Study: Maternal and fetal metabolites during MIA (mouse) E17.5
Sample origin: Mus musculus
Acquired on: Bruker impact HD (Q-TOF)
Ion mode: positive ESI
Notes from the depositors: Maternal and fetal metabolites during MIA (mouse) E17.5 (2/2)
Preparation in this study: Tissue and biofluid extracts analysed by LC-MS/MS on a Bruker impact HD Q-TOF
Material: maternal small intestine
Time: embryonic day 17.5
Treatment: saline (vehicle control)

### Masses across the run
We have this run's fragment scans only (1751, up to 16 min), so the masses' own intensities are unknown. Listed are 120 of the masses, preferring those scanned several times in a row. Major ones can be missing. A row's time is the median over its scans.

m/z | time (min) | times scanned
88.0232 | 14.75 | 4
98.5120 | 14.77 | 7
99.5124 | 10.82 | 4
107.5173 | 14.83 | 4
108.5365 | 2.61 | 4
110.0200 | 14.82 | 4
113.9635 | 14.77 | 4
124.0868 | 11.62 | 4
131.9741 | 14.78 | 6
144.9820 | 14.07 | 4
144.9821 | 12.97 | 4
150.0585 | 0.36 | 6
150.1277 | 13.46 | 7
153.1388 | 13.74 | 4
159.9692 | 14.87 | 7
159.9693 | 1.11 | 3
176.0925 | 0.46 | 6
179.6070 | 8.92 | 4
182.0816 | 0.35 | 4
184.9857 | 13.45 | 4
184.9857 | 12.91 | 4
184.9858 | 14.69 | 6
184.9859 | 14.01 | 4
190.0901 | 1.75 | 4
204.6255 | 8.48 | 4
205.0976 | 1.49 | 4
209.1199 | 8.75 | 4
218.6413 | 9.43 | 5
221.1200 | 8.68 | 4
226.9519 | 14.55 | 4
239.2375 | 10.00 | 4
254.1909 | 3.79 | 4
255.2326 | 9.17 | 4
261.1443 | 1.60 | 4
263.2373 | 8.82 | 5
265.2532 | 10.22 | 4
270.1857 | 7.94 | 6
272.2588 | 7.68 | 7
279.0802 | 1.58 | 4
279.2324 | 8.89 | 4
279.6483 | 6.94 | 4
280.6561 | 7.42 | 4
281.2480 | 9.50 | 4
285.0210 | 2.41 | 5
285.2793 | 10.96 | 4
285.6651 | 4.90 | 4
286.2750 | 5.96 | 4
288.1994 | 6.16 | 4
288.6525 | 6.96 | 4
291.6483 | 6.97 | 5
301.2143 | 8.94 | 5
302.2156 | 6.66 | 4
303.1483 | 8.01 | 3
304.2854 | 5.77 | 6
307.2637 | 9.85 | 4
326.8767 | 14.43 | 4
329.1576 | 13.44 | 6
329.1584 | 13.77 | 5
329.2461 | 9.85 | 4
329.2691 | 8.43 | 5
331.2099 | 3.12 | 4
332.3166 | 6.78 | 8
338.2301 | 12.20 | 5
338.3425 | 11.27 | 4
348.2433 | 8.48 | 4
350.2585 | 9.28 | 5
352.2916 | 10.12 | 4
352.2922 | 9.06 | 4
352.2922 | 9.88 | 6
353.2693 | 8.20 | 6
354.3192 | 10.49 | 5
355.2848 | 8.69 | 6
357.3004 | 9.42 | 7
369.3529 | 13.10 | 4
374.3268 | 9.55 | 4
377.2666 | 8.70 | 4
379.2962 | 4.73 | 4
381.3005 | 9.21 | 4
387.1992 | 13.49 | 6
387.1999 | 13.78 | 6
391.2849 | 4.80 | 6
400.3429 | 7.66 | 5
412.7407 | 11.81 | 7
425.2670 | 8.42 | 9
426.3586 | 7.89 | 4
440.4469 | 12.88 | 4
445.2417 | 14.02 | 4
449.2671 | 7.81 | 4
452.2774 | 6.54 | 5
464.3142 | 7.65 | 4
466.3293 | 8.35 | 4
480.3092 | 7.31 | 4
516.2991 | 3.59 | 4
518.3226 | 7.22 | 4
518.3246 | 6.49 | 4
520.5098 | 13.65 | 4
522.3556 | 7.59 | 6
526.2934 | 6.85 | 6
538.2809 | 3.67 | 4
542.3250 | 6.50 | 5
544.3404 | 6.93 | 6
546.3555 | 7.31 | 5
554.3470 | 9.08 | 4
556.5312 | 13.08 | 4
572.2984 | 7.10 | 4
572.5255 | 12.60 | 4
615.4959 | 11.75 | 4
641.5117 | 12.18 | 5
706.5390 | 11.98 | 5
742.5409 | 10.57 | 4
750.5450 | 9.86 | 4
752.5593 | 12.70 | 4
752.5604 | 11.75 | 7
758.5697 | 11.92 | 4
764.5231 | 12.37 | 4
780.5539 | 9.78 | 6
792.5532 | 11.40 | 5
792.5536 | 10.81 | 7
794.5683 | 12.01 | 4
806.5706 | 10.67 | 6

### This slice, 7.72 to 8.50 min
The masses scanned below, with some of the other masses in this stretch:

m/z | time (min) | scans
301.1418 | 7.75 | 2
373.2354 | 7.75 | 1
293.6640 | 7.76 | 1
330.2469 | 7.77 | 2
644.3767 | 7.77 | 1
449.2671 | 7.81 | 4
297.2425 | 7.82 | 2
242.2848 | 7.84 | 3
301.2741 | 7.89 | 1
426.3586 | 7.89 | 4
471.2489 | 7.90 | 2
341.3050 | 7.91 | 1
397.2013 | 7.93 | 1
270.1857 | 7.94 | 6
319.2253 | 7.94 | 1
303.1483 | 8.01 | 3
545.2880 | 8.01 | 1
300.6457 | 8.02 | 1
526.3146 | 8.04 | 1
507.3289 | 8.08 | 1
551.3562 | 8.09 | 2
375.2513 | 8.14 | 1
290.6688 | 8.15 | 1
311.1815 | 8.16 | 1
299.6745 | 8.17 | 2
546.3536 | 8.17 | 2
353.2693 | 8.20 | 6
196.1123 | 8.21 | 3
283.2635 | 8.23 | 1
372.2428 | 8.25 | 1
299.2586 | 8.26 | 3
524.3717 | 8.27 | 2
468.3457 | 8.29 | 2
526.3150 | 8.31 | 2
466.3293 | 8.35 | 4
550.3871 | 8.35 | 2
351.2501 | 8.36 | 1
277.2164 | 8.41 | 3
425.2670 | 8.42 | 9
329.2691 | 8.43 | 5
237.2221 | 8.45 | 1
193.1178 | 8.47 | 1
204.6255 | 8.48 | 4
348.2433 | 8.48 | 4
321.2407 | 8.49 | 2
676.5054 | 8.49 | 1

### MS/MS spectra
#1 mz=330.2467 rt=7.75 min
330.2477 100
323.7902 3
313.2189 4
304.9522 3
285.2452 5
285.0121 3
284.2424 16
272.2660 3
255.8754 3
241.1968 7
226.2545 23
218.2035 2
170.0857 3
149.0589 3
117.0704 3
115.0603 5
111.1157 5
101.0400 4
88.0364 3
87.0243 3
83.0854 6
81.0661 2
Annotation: Tentative composition C18H36NO2S+.

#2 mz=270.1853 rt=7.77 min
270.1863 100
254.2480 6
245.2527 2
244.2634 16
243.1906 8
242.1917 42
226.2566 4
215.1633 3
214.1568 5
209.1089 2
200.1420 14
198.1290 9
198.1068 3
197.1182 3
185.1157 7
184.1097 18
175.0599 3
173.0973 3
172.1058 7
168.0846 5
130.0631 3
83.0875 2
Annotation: Tentative composition C18H24NO+. This scan alone may not settle the call.

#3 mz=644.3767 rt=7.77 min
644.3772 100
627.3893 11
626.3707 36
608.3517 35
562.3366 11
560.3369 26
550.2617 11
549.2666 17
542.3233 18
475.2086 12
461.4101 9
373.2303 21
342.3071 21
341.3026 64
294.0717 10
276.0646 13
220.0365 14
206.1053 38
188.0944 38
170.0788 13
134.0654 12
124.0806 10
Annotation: Composition C29H59NO12P+; not identified further. This scan alone may not settle the call.

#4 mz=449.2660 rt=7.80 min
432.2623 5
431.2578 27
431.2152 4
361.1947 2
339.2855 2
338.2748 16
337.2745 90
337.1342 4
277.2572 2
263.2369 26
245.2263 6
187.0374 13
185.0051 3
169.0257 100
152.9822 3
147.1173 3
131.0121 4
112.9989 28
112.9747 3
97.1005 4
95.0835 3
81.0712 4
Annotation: [M+H]+ of C22H41O7P; a weak lead is CCCCCC=CCC=CCCCCCCCC(=O)OCC(O)COP(=O)(O)OC or something close to it. Class: Glycerophospholipids.
Annotated peaks: 337.2745 = C21H37O3+; 263.2369 = C18H31O+; 245.2263 = C18H29+; 187.0374 = C4H12O6P+; 169.0257 = C4H10O5P+; 112.9989 = CH6O4P+
Ranked candidates for C22H41O7P [M+H]+: CCCCCC=CCC=CCCCCCCCC(=O)OCC(O)COP(=O)(O)OC (0.34); CCCCCC=CCC=CCCCCCCCC(=O)OC(CO)COP(=O)(O)OC (in silico) (0.04); other (0.62)

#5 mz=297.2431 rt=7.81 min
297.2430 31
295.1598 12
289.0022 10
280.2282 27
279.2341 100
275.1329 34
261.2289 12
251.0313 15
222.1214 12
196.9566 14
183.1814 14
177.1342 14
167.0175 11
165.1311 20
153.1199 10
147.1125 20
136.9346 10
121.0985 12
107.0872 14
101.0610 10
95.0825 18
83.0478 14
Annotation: Composition C18H33O3+; not identified further. This scan alone may not settle the call. Some main peaks are unassigned, so the spectrum may be mixed.

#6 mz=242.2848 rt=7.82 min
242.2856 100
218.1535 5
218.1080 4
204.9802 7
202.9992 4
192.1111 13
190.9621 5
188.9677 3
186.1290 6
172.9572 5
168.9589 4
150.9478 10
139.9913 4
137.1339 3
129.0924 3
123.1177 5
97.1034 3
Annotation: Tentative composition C16H36N+. This scan alone may not settle the call.

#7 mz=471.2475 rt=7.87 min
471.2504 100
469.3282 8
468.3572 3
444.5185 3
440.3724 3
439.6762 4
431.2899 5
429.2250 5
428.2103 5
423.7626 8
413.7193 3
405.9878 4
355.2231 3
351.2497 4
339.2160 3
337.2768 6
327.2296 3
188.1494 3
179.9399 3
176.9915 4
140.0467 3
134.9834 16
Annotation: Comes out with scan 4, and together they fit one molecule, C22H41O7P, as [M+H]+ there and [M+Na]+ here. The ion is then C22H41NaO7P+.

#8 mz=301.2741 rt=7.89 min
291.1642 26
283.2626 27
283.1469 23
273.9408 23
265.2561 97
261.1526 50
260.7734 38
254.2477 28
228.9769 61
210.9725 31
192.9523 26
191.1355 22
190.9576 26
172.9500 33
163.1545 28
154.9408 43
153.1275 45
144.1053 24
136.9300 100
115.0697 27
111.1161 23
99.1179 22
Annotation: Tentative composition C18H37O3+. Some main peaks are unassigned, so the spectrum may be mixed.

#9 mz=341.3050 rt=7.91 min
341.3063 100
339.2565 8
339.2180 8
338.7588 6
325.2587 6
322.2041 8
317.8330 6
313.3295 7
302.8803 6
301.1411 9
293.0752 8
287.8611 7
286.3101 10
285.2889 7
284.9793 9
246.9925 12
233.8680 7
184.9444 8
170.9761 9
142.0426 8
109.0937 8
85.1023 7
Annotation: Tentative composition C21H41O3+. This scan alone may not settle the call.

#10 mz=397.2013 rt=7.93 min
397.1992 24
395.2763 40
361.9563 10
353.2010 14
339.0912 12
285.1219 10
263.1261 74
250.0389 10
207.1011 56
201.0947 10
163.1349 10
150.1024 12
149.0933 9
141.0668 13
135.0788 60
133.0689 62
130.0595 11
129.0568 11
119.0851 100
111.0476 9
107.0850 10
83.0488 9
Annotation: Tentative composition C24H29O5+.

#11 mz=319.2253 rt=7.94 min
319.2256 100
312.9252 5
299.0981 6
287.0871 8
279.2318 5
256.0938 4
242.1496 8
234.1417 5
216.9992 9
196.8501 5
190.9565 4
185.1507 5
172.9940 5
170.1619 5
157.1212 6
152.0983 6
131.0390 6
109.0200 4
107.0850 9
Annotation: Composition C18H32NaO3+; not identified further. This ion alone may not settle the call.

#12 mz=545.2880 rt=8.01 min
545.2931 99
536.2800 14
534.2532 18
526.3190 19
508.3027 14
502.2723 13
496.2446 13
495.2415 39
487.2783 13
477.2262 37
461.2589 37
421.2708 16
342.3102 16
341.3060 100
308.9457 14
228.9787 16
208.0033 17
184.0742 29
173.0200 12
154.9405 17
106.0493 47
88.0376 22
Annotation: Mass differences fit C5H8 to 477.2262. Small ions: 106.0493 C3H8NO3+. Formula: undetermined. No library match.

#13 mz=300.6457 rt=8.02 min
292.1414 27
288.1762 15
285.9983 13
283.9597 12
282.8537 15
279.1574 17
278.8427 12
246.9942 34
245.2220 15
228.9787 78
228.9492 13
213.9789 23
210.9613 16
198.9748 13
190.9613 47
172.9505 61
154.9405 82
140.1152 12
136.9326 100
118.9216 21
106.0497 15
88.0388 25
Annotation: Likely inorganic or metal-containing ion.

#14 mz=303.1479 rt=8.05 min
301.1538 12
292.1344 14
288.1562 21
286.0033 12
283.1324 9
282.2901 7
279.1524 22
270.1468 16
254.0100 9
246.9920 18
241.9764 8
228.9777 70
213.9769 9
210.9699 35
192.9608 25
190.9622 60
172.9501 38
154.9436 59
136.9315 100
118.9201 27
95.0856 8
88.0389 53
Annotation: Small ions: 95.0856 C7H11+, 88.0389 C3H6NO2+. Formula: undetermined. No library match.

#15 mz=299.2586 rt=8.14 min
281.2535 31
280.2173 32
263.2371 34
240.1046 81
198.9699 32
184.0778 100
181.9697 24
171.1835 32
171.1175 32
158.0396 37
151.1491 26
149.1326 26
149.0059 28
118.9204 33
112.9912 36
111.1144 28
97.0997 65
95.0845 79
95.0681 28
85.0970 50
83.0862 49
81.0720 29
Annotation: Tentative composition C18H35O3+.

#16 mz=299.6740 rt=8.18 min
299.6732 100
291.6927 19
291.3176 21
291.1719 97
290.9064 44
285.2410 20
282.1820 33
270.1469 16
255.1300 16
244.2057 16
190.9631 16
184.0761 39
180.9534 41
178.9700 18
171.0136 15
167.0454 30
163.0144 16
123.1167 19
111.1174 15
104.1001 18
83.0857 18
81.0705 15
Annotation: Small ions: 83.0857 C6H11+. Formula: undetermined. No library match.

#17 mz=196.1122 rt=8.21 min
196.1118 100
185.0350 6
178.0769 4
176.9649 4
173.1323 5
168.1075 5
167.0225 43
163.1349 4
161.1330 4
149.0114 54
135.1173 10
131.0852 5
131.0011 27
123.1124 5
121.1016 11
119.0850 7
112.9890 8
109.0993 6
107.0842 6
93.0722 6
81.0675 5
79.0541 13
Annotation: Tentative composition C14H14N+. May be an in-source fragment. Some main peaks are unassigned, so the spectrum may be mixed.

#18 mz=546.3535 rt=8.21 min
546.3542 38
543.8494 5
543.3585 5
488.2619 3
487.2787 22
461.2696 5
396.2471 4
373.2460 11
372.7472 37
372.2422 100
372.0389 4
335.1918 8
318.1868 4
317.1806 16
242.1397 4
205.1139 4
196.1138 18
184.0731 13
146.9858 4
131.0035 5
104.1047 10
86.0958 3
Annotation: Composition C26H54NNaO7P+; not identified further.

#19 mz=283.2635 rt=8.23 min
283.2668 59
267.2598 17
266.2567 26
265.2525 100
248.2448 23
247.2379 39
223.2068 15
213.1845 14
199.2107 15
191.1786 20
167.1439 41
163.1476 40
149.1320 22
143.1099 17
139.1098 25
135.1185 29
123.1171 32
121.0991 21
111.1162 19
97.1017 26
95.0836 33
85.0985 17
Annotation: Mass differences fit H2O to 265.2525. Small ions: 123.1171 C9H15+, 97.1017 C7H13+. Formula: undetermined. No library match.

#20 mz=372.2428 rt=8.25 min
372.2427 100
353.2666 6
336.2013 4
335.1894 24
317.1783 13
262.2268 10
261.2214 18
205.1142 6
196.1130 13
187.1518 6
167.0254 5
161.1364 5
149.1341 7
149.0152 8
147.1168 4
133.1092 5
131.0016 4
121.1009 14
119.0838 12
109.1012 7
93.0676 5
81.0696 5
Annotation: Small ions: 147.1168 C11H15+, 121.1009 C9H13+, 109.1012 C8H13+, 81.0696 C6H9+. Formula: undetermined. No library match.

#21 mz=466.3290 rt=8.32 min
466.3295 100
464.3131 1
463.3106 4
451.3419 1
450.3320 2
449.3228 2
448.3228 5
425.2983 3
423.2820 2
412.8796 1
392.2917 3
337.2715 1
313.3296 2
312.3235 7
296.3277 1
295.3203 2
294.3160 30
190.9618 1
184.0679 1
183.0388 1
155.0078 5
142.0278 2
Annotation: Tentatively the lipid LPE O-18:1 (C23H48NO6P, [M+H]+). This scan alone may not settle the call.
Annotated peaks: 466.3295 = C23H49NO6P+ (precursor); 392.2917 = C20H43NO4P+; 294.3160 = C20H40N+

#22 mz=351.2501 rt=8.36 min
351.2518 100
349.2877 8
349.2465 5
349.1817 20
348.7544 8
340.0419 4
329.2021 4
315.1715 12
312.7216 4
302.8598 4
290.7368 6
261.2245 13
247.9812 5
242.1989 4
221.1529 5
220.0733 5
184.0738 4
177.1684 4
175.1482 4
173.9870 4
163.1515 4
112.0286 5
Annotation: Composition C19H36NaO4+; not identified further. This ion alone may not settle the call.

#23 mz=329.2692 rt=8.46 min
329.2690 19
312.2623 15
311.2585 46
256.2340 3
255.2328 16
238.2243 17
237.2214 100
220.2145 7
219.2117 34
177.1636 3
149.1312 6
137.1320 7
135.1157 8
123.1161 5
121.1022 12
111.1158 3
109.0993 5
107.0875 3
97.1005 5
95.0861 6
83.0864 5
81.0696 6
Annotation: Likely the lipid MG 16:1 (C19H36O4, [M+H]+).
Annotated peaks: 329.2690 = C19H37O4+ (precursor); 311.2585 = C19H35O3+; 255.2328 = C16H31O2+; 237.2214 = C16H29O+; 219.2117 = C16H27+; 137.1320 = C10H17+; 123.1161 = C9H15+; 121.1022 = C9H13+; 97.1005 = C7H13+; 95.0861 = C7H11+; 83.0864 = C6H11+; 81.0696 = C6H9+

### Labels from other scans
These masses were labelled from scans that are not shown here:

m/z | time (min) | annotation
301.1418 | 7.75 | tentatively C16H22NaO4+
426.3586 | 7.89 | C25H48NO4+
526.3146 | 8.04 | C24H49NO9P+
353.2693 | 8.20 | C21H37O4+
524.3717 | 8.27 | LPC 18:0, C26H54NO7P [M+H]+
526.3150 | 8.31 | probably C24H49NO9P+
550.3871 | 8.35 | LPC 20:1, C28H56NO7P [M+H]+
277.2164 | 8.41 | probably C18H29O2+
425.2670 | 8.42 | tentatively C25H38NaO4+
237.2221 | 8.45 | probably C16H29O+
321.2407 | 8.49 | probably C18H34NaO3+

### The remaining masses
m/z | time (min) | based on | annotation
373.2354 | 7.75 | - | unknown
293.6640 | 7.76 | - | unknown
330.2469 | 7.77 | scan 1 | tentatively C18H36NO2S+
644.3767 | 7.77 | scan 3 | probably C29H59NO12P+
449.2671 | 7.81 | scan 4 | tentatively CCCCCC=CCC=CCCCCCCCC(=O)OCC(O)COP(=O)(O)OC or an isomer, C22H41O7P [M+H]+
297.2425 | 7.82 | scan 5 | probably C18H33O3+ (the spectrum may be mixed)
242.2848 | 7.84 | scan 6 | tentatively C16H36N+
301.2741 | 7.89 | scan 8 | tentatively C18H37O3+ (the spectrum may be mixed)
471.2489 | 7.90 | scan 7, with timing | probably [M+Na]+ of the molecule that gives 449.2671 (tentatively CCCCCC=CCC=CCCCCCCCC(=O)OCC(O)COP(=O)(O)OC or an isomer)
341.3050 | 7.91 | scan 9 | tentatively C21H41O3+
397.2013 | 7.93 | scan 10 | tentatively C24H29O5+
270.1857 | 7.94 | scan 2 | tentatively C18H24NO+
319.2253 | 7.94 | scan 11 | probably C18H32NaO3+
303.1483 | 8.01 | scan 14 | unknown
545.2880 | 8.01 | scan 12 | unknown
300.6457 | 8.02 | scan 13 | probably an inorganic or metal-containing ion
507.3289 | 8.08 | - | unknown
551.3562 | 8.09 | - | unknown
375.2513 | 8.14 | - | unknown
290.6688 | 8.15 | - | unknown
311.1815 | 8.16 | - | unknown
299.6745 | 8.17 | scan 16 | unknown
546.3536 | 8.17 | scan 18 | probably C26H54NNaO7P+
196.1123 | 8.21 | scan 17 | tentatively C14H14N+ (the spectrum may be mixed)
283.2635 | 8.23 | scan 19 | unknown
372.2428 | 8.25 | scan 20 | unknown
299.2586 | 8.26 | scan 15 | tentatively C18H35O3+
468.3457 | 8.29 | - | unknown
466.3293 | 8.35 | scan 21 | tentatively LPE O-18:1, C23H48NO6P [M+H]+
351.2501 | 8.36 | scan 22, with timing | probably [M+Na]+ of the molecule that gives 329.2691 (likely MG 16:1)
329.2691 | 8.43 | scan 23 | likely MG 16:1, C19H36O4 [M+H]+
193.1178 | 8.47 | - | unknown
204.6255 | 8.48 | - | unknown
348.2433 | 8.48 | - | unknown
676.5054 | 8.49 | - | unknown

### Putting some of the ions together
- At 7.81 min, 2 masses probably come from one molecule, tentatively CCCCCC=CCC=CCCCCCCCC(=O)OCC(O)COP(=O)(O)OC or an isomer (C22H41O7P): 449.2671 [M+H]+ and 471.2489 [M+Na]+.
- At 8.43 min, 2 masses probably come from one molecule, likely MG 16:1 (C19H36O4): 329.2691 [M+H]+ and 351.2501 [M+Na]+.